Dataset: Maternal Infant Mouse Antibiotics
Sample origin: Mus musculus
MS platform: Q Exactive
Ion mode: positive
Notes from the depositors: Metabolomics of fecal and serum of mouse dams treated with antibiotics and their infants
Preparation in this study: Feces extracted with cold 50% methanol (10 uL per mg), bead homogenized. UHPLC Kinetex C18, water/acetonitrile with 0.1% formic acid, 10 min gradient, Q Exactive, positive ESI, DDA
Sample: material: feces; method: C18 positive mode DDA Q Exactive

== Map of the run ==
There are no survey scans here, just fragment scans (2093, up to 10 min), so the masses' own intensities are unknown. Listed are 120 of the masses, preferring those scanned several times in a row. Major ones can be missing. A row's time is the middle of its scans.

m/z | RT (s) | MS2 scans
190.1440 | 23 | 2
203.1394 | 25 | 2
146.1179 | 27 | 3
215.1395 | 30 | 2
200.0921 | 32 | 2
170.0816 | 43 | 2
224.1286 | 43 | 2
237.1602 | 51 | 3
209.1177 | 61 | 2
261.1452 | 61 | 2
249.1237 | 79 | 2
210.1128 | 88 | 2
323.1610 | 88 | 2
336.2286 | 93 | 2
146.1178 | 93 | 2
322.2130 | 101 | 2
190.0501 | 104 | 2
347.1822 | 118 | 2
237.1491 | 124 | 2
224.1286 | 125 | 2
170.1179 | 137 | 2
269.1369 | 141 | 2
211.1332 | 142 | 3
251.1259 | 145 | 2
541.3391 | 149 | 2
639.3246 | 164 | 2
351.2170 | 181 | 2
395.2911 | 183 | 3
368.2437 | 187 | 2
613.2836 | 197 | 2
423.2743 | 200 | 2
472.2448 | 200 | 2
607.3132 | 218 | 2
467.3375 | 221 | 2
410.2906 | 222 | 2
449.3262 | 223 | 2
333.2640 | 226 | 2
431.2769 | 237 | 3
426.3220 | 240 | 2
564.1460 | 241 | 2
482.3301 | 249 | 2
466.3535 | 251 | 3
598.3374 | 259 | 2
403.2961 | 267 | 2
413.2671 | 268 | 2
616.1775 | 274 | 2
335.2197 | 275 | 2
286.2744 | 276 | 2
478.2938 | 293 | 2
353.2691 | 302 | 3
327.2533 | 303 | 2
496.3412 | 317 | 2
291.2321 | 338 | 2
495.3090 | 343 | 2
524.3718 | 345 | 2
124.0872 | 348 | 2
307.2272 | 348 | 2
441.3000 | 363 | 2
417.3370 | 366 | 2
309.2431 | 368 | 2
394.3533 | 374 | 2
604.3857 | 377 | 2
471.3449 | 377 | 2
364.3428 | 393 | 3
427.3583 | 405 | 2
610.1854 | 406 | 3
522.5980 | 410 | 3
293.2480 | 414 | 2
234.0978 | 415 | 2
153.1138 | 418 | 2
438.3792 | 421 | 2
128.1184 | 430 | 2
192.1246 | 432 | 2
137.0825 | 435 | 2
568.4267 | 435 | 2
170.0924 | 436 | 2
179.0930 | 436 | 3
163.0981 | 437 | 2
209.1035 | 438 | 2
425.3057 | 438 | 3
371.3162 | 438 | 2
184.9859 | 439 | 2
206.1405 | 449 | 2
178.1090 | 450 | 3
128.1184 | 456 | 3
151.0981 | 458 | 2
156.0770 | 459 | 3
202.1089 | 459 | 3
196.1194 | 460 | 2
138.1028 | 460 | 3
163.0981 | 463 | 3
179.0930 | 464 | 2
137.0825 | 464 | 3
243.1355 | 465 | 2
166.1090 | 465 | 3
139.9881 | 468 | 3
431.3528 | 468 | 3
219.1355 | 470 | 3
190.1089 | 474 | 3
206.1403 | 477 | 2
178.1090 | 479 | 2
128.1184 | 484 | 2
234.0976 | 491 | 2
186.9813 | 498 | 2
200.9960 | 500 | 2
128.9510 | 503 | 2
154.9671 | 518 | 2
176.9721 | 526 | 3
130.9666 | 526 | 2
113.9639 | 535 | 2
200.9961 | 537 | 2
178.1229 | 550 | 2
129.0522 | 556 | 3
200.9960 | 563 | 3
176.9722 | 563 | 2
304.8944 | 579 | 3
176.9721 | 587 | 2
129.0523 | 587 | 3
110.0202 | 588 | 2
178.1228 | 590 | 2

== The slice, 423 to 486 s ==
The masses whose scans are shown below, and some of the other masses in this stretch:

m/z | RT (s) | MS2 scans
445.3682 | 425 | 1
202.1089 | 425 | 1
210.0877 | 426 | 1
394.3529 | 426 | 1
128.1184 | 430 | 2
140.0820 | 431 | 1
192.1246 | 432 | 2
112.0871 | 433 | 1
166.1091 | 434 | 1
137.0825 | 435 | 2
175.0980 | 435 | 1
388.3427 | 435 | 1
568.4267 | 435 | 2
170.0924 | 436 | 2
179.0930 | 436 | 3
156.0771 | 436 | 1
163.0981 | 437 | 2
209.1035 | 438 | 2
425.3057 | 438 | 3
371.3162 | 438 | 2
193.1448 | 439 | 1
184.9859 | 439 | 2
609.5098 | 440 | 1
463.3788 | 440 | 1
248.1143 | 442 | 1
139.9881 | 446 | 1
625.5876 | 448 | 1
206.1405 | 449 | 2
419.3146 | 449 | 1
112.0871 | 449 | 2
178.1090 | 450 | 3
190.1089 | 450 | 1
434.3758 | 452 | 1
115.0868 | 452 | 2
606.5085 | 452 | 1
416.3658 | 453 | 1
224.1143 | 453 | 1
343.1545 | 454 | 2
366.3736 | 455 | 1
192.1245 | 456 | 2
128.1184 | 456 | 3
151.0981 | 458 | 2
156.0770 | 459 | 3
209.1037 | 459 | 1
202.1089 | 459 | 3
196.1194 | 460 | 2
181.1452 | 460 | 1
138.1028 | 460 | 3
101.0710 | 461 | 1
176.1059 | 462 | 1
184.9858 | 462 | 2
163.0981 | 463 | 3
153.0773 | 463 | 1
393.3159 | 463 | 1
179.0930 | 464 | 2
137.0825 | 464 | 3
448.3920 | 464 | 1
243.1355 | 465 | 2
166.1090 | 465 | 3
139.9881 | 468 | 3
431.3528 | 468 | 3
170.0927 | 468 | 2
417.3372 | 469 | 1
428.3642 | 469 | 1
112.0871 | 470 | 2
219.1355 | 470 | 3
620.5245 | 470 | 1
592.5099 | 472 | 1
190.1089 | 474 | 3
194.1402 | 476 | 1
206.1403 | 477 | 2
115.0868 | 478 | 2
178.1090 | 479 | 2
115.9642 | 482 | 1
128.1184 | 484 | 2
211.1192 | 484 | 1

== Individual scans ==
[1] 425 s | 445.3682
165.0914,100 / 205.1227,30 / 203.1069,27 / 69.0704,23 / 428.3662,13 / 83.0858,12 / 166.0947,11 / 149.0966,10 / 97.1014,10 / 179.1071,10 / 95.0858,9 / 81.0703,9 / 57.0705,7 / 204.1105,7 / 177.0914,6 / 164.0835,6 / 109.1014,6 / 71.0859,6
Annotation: The ion is C29H49O3+. Likely class: Prenol lipids.
Assigned peaks: 428.3662 C29H48O2+•; 205.1227 C13H17O2+; 203.1069 C13H15O2+; 179.1071 C11H15O2+; 177.0914 C11H13O2+; 165.0914 C10H13O2+; 149.0966 C10H13O+; 109.1014 C8H13+; 97.1014 C7H13+; 95.0858 C7H11+; 83.0858 C6H11+; 81.0703 C6H9+; 71.0859 C5H11+; 69.0704 C5H9+; 57.0705 C4H9+

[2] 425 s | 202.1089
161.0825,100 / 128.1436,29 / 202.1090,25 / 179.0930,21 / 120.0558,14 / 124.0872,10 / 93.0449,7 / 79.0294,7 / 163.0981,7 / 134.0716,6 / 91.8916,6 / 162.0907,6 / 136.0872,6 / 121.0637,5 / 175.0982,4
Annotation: The ion is C10H12N5+.
Assigned peaks: 202.1090 C10H12N5+ precursor; 175.0982 C9H11N4+; 163.0981 C8H11N4+; 161.0825 C8H9N4+; 136.0872 C7H10N3+; 134.0716 C7H8N3+; 124.0872 C6H10N3+; 120.0558 C6H6N3+; 93.0449 C5H5N2+; 79.0294 C4H3N2+

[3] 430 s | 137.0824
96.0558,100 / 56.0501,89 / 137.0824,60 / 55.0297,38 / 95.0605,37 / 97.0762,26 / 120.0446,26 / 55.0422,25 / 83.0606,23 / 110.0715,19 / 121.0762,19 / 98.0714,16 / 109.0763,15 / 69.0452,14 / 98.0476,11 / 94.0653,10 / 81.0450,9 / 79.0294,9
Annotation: The ion is C6H9N4+.
Assigned peaks: 137.0824 C6H9N4+ precursor; 110.0715 C5H8N3+; 98.0714 C4H8N3+; 97.0762 C5H9N2+; 96.0558 C4H6N3+; 95.0605 C5H7N2+; 83.0606 C4H7N2+; 81.0450 C4H5N2+; 79.0294 C4H3N2+; 69.0452 C3H5N2+; 56.0501 C3H6N+; 55.0297 C2H3N2+

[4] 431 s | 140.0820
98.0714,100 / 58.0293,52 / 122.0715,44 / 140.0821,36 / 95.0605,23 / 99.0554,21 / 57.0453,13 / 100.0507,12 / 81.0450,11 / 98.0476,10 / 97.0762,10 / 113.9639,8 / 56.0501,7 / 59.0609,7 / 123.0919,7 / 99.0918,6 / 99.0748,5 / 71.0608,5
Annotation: The ion is C6H10N3O+.
Assigned peaks: 140.0821 C6H10N3O+ precursor; 122.0715 C6H8N3+; 100.0507 C3H6N3O+; 99.0554 C4H7N2O+; 98.0714 C4H8N3+; 97.0762 C5H9N2+; 95.0605 C5H7N2+; 81.0450 C4H5N2+; 71.0608 C3H7N2+; 59.0609 C2H7N2+; 58.0293 C2H4NO+; 57.0453 C2H5N2+; 56.0501 C3H6N+

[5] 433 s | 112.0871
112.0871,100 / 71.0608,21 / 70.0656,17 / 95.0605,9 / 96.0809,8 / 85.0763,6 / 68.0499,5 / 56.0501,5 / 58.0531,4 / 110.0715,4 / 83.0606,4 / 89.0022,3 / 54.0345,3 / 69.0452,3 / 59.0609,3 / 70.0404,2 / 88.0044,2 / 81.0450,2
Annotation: The ion is C5H10N3+.
Assigned peaks: 112.0871 C5H10N3+ precursor; 95.0605 C5H7N2+; 85.0763 C4H9N2+; 83.0606 C4H7N2+; 81.0450 C4H5N2+; 71.0608 C3H7N2+; 70.0656 C4H8N+; 69.0452 C3H5N2+; 68.0499 C4H6N+; 59.0609 C2H7N2+; 56.0501 C3H6N+; 54.0345 C3H4N+

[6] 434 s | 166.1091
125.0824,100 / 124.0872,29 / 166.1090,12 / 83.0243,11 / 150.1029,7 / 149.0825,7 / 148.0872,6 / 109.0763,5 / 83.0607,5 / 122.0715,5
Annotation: The ion is C7H12N5+.
Assigned peaks: 166.1090 C7H12N5+ precursor; 149.0825 C7H9N4+; 125.0824 C5H9N4+; 124.0872 C6H10N3+; 122.0715 C6H8N3+; 109.0763 C6H9N2+; 83.0607 C4H7N2+

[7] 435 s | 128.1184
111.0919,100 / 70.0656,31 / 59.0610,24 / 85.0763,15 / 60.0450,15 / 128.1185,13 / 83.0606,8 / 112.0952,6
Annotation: The ion is C6H14N3+.
Candidates for C6H13N3 [M+H]+, with the chance of each: 2-(2-methyl-4,5-dihydroimidazol-1-yl)ethanamine, CC1=NCCN1CCN 0.10; something else 0.90
Assigned peaks: 128.1185 C6H14N3+ precursor; 111.0919 C6H11N2+; 85.0763 C4H9N2+; 83.0606 C4H7N2+; 70.0656 C4H8N+; 59.0610 C2H7N2+

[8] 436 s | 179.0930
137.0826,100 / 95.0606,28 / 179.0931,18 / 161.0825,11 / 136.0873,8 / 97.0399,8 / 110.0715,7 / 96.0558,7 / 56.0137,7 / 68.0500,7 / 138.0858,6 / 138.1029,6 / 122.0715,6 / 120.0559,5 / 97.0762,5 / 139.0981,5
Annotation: The ion is C8H11N4O+.
Assigned peaks: 179.0931 C8H11N4O+ precursor; 161.0825 C8H9N4+; 137.0826 C6H9N4+; 136.0873 C7H10N3+; 122.0715 C6H8N3+; 120.0559 C6H6N3+; 110.0715 C5H8N3+; 97.0762 C5H9N2+; 97.0399 C4H5N2O+; 96.0558 C4H6N3+; 95.0606 C5H7N2+; 68.0500 C4H6N+; 56.0137 C2H2NO+

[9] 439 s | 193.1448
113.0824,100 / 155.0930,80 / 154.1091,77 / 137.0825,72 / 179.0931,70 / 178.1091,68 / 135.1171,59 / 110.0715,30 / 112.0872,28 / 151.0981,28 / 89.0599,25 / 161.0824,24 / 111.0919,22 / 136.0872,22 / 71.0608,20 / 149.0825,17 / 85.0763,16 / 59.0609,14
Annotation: Tentative composition C10H17N4+. The call may need more than this one scan.
Assigned peaks: 151.0981 C7H11N4+; 149.0825 C7H9N4+; 137.0825 C6H9N4+; 136.0872 C7H10N3+; 113.0824 C4H9N4+; 112.0872 C5H10N3+; 111.0919 C6H11N2+; 110.0715 C5H8N3+; 85.0763 C4H9N2+; 71.0608 C3H7N2+; 59.0609 C2H7N2+

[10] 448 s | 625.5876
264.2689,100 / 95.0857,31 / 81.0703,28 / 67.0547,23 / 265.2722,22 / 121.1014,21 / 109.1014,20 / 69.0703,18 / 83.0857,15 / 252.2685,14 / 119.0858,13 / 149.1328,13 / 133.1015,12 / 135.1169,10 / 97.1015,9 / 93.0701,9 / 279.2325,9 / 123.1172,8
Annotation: Tentative formulas, best first: C38H77N2O4+, score 0.33. Low-mass fragments fit 149.1328 C11H17+, 135.1169 C10H15+, 133.1015 C10H13+, 123.1172 C9H15+, 119.0858 C9H11+, 109.1014 C8H13+, 97.1015 C7H13+, 95.0857 C7H11+, 93.0701 C7H9+, 83.0857 C6H11+, 81.0703 C6H9+, 69.0703 C5H9+, 67.0547 C5H7+.

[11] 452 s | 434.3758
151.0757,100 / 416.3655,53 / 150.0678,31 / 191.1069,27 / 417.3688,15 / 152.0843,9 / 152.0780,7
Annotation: Tentative formulas, best first: C26H48N3O2+, score 0.09. Mass differences fit H2O to 416.3655. Low-mass fragments fit 151.0757 C9H11O2+.

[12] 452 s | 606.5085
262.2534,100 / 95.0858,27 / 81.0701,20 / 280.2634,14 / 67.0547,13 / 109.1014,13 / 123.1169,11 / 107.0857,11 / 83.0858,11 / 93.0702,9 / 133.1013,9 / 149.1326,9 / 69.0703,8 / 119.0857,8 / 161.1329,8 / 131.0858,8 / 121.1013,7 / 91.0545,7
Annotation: C37H68NO5+; most likely C37H67NO5 as [M+H]+. No structure assigned.
Assigned peaks: 280.2634 C18H34NO+; 262.2534 C18H32N+; 161.1329 C12H17+; 149.1326 C11H17+; 133.1013 C10H13+; 131.0858 C10H11+; 123.1169 C9H15+; 119.0857 C9H11+; 109.1014 C8H13+; 107.0857 C8H11+; 95.0858 C7H11+; 93.0702 C7H9+; 91.0545 C7H7+; 83.0858 C6H11+; 81.0701 C6H9+; 69.0703 C5H9+; 67.0547 C5H7+

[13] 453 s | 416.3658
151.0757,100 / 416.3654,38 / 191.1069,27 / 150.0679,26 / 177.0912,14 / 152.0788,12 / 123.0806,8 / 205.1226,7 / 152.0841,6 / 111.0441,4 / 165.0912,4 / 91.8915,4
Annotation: Tentative formulas, best first: C24H51NO2P+, score 0.11. Low-mass fragments fit 151.0757 C9H11O2+, 123.0806 C8H11O+.

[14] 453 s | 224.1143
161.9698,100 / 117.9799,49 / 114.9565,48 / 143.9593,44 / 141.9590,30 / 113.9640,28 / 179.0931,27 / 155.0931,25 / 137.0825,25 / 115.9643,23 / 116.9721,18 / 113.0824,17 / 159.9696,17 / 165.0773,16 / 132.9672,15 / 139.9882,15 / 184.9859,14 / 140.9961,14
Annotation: Mass differences fit CH3NO to 179.0931. Low-mass fragments fit 155.0931 C6H11N4O+, 137.0825 C6H9N4+, 113.0824 C4H9N4+.

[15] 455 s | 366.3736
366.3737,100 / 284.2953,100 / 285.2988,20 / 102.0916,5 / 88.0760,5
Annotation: C24H48NO+; most likely C24H47NO as [M+H]+. No structure assigned. A better scan would help confirm this.
Candidates for C24H47NO [M+H]+, with the chance of each: N-cyclohexyloctadecanamide, CCCCCCCCCCCCCCCCCC(=O)NC1CCCCC1 0.33; something else 0.67
Assigned peaks: 366.3737 C24H48NO+ precursor; 284.2953 C18H38NO+; 102.0916 C5H12NO+; 88.0760 C4H10NO+

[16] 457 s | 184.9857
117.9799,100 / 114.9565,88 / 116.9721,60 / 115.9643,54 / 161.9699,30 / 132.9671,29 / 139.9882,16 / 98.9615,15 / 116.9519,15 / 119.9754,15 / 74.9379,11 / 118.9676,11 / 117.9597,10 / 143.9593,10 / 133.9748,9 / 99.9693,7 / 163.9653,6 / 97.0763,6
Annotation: Reads as inorganic or metal-containing ion.

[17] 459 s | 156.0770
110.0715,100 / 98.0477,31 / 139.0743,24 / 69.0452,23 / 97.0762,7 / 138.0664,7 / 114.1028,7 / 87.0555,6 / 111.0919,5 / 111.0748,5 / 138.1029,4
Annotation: [M+H]+ of C6H9N3O2, probably histidine, NC(Cc1c[nH]cn1)C(=O)O.
Candidates for C6H9N3O2 [M+H]+, with the chance of each: histidine, NC(Cc1c[nH]cn1)C(=O)O 0.77; something else 0.23
Assigned peaks: 139.0743 C6H9N3O+•; 138.0664 C6H8N3O+; 110.0715 C5H8N3+ histidine immonium; 97.0762 C5H9N2+; 87.0555 C3H7N2O+; 69.0452 C3H5N2+

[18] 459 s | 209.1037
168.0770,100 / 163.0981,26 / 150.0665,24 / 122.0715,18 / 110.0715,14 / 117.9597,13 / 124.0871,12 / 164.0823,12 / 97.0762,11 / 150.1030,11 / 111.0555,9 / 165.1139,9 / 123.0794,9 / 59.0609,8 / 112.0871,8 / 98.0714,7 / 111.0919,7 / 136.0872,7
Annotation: Tentative composition C9H13N4O2+. A better scan would help confirm this.
Assigned peaks: 168.0770 C7H10N3O2+; 165.1139 C8H13N4+; 164.0823 C8H10N3O+; 163.0981 C8H11N4+; 150.1030 C8H12N3+; 150.0665 C7H8N3O+; 136.0872 C7H10N3+; 124.0871 C6H10N3+; 122.0715 C6H8N3+; 112.0871 C5H10N3+; 111.0919 C6H11N2+; 111.0555 C5H7N2O+; 110.0715 C5H8N3+; 98.0714 C4H8N3+; 97.0762 C5H9N2+; 59.0609 C2H7N2+

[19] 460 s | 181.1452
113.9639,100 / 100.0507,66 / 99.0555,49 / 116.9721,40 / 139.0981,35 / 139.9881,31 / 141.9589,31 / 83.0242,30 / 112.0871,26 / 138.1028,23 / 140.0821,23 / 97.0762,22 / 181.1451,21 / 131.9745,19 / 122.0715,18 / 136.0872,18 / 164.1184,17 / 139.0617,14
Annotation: Tentative composition C9H17N4+. The call may need more than this one scan. Much of the strong signal is not assigned to this ion.

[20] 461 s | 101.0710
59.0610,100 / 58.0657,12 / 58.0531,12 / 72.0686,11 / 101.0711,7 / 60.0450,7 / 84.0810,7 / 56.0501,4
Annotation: C4H9N2O+; most likely C4H8N2O as [M+H]+. No structure assigned.
Assigned peaks: 101.0711 C4H9N2O+ precursor; 60.0450 C2H6NO+; 59.0610 C2H7N2+; 58.0657 C3H8N+; 56.0501 C3H6N+

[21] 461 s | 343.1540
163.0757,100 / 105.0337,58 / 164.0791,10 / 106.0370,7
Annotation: Tentative formulas, best first: C20H23O5+, score 0.42.

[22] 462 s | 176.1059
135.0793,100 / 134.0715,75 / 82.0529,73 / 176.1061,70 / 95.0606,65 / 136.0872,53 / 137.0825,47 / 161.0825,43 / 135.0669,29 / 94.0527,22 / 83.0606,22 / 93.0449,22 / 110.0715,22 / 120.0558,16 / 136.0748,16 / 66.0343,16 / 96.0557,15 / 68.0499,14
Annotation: Low-mass fragments fit 161.0825 C8H9N4+, 137.0825 C6H9N4+, 136.0872 C7H10N3+, 135.0669 C6H7N4+, 134.0715 C7H8N3+, 120.0558 C6H6N3+, 110.0715 C5H8N3+, 68.0499 C4H6N+, 66.0343 C4H4N+.

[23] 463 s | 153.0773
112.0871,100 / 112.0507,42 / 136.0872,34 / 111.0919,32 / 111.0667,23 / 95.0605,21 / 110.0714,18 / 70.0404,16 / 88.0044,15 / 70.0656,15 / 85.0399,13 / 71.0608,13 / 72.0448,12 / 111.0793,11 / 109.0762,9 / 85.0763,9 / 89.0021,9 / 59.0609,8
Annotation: Tentative composition C6H9N4O+.
Assigned peaks: 112.0507 C4H6N3O+; 111.0667 C4H7N4+; 110.0714 C5H8N3+; 95.0605 C5H7N2+; 85.0763 C4H9N2+; 85.0399 C3H5N2O+; 72.0448 C3H6NO+; 71.0608 C3H7N2+; 70.0656 C4H8N+; 59.0609 C2H7N2+

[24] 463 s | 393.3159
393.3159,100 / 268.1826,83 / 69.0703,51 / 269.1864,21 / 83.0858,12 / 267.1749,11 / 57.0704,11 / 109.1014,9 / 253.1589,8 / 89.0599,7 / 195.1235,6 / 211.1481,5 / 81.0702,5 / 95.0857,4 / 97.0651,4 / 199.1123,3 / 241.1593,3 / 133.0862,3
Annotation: [M+H]+ of C28H40O; best candidate, uncertain: Ergosta-4,6,8(14),22-tetraen-3-one, CC(C)C(C)C=CC(C)C1CCC2=C3C=CC4=CC(=O)CCC4(C)C3CCC21C.
Candidates for C28H40O [M+H]+, with the chance of each: Ergosta-4,6,8(14),22-tetraen-3-one, CC(C)C(C)C=CC(C)C1CCC2=C3C=CC4=CC(=O)CCC4(C)C3CCC21C 0.67; something else 0.33
Assigned peaks: 393.3159 C28H41O+ precursor; 268.1826 C19H24O+•; 267.1749 C19H23O+; 253.1589 C18H21O+; 241.1593 C17H21O+; 211.1481 C16H19+; 199.1123 C14H15O+; 109.1014 C8H13+; 97.0651 C6H9O+; 95.0857 C7H11+; 83.0858 C6H11+; 81.0702 C6H9+; 69.0703 C5H9+; 57.0704 C4H9+

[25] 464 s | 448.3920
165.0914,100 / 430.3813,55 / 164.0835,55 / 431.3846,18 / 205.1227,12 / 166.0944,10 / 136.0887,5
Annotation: Tentative formulas, best first: C25H55NO3P+, score 0.18. Mass differences fit H2O to 430.3813. Low-mass fragments fit 165.0914 C10H13O2+.

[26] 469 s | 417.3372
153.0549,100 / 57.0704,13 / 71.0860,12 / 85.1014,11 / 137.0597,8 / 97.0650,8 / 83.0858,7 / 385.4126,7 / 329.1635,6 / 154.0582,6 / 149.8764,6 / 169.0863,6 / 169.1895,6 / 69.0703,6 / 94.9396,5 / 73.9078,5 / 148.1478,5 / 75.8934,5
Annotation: Tentative composition C27H45O3+.
Assigned peaks: 169.0863 C9H13O3+; 153.0549 C8H9O3+; 137.0597 C8H9O2+; 97.0650 C6H9O+; 85.1014 C6H13+; 83.0858 C6H11+; 71.0860 C5H11+; 69.0703 C5H9+; 57.0704 C4H9+

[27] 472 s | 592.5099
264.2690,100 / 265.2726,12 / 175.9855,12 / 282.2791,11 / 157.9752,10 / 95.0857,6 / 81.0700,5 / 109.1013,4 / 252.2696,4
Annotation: C40H66NO2+; most likely C40H67NO3 as [M+H-H2O]+. No structure assigned.
Assigned peaks: 282.2791 C18H36NO+; 264.2690 C18H34N+; 252.2696 C17H34N+; 109.1013 C8H13+; 95.0857 C7H11+; 81.0700 C6H9+

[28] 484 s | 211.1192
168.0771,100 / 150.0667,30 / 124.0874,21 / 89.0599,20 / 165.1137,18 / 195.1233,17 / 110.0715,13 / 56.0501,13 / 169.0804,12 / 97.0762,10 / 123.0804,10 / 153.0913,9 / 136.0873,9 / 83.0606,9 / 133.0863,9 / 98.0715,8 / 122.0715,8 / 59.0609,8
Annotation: Tentative composition C9H15N4O2+.
Assigned peaks: 168.0771 C7H10N3O2+; 165.1137 C8H13N4+; 150.0667 C7H8N3O+; 136.0873 C7H10N3+; 124.0874 C6H10N3+; 122.0715 C6H8N3+; 110.0715 C5H8N3+; 98.0715 C4H8N3+; 97.0762 C5H9N2+; 83.0606 C4H7N2+; 59.0609 C2H7N2+; 56.0501 C3H6N+

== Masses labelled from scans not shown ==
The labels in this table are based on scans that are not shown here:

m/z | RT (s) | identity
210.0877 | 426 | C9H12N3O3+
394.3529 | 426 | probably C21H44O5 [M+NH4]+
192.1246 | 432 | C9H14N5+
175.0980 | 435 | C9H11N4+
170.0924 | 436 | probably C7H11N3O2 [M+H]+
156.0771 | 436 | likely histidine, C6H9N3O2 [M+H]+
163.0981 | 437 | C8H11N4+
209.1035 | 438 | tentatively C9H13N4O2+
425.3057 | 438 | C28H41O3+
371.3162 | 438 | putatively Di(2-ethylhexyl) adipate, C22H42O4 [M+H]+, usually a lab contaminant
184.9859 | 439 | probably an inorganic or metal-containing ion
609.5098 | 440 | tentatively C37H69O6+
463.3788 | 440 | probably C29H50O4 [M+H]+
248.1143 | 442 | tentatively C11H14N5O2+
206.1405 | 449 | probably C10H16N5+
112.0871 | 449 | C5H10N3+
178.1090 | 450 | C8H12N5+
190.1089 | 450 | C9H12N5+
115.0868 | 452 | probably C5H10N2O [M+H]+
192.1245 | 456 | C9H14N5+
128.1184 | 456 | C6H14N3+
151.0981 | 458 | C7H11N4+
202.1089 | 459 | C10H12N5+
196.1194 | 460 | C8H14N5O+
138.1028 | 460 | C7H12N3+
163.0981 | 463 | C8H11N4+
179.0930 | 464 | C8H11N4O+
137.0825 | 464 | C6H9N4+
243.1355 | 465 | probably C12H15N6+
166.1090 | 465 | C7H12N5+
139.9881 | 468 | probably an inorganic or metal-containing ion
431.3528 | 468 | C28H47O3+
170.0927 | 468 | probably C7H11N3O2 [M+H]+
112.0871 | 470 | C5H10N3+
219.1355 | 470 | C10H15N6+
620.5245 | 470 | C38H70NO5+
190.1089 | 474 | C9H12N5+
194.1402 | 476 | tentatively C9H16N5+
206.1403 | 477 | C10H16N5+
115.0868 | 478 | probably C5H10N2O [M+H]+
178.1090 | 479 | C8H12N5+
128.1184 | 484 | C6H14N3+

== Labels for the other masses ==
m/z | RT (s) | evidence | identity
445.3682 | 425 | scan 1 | C29H49O3+
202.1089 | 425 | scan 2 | C10H12N5+
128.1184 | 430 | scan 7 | C6H14N3+
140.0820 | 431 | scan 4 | C6H10N3O+
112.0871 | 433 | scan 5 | C5H10N3+
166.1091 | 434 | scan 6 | C7H12N5+
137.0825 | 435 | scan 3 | C6H9N4+
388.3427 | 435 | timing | probably [M+NH4]+ of the molecule that gives 371.3162 (putatively Di(2-ethylhexyl) adipate), usually a lab contaminant
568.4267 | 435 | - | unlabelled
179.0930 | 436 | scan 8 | C8H11N4O+
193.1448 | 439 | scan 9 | tentatively C10H17N4+
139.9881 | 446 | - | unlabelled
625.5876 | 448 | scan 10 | unlabelled
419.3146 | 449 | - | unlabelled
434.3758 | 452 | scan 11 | unlabelled
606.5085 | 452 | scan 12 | probably C37H67NO5 [M+H]+
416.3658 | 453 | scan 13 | unlabelled
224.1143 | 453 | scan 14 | unlabelled
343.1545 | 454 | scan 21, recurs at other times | unlabelled (perhaps background, or a peak's tail)
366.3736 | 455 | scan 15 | probably C24H47NO [M+H]+
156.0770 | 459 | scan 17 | likely histidine, C6H9N3O2 [M+H]+
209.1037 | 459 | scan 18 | tentatively C9H13N4O2+
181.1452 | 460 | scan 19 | tentatively C9H17N4+ (the spectrum may be mixed)
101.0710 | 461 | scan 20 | probably C4H8N2O [M+H]+
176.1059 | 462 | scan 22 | unlabelled
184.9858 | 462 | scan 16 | probably an inorganic or metal-containing ion
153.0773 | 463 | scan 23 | tentatively C6H9N4O+
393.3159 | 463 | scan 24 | tentatively Ergosta-4,6,8(14),22-tetraen-3-one, C28H40O [M+H]+
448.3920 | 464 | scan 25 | unlabelled
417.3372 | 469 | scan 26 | tentatively C27H45O3+
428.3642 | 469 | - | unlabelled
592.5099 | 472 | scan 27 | probably C40H67NO3 [M+H-H2O]+
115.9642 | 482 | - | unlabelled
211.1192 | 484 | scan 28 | tentatively C9H15N4O2+

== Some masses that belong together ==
- At 438 s, 2 masses probably come from one molecule, putatively Di(2-ethylhexyl) adipate (C22H42O4), usually a lab contaminant: 371.3162 [M+H]+ and 388.3427 [M+NH4]+.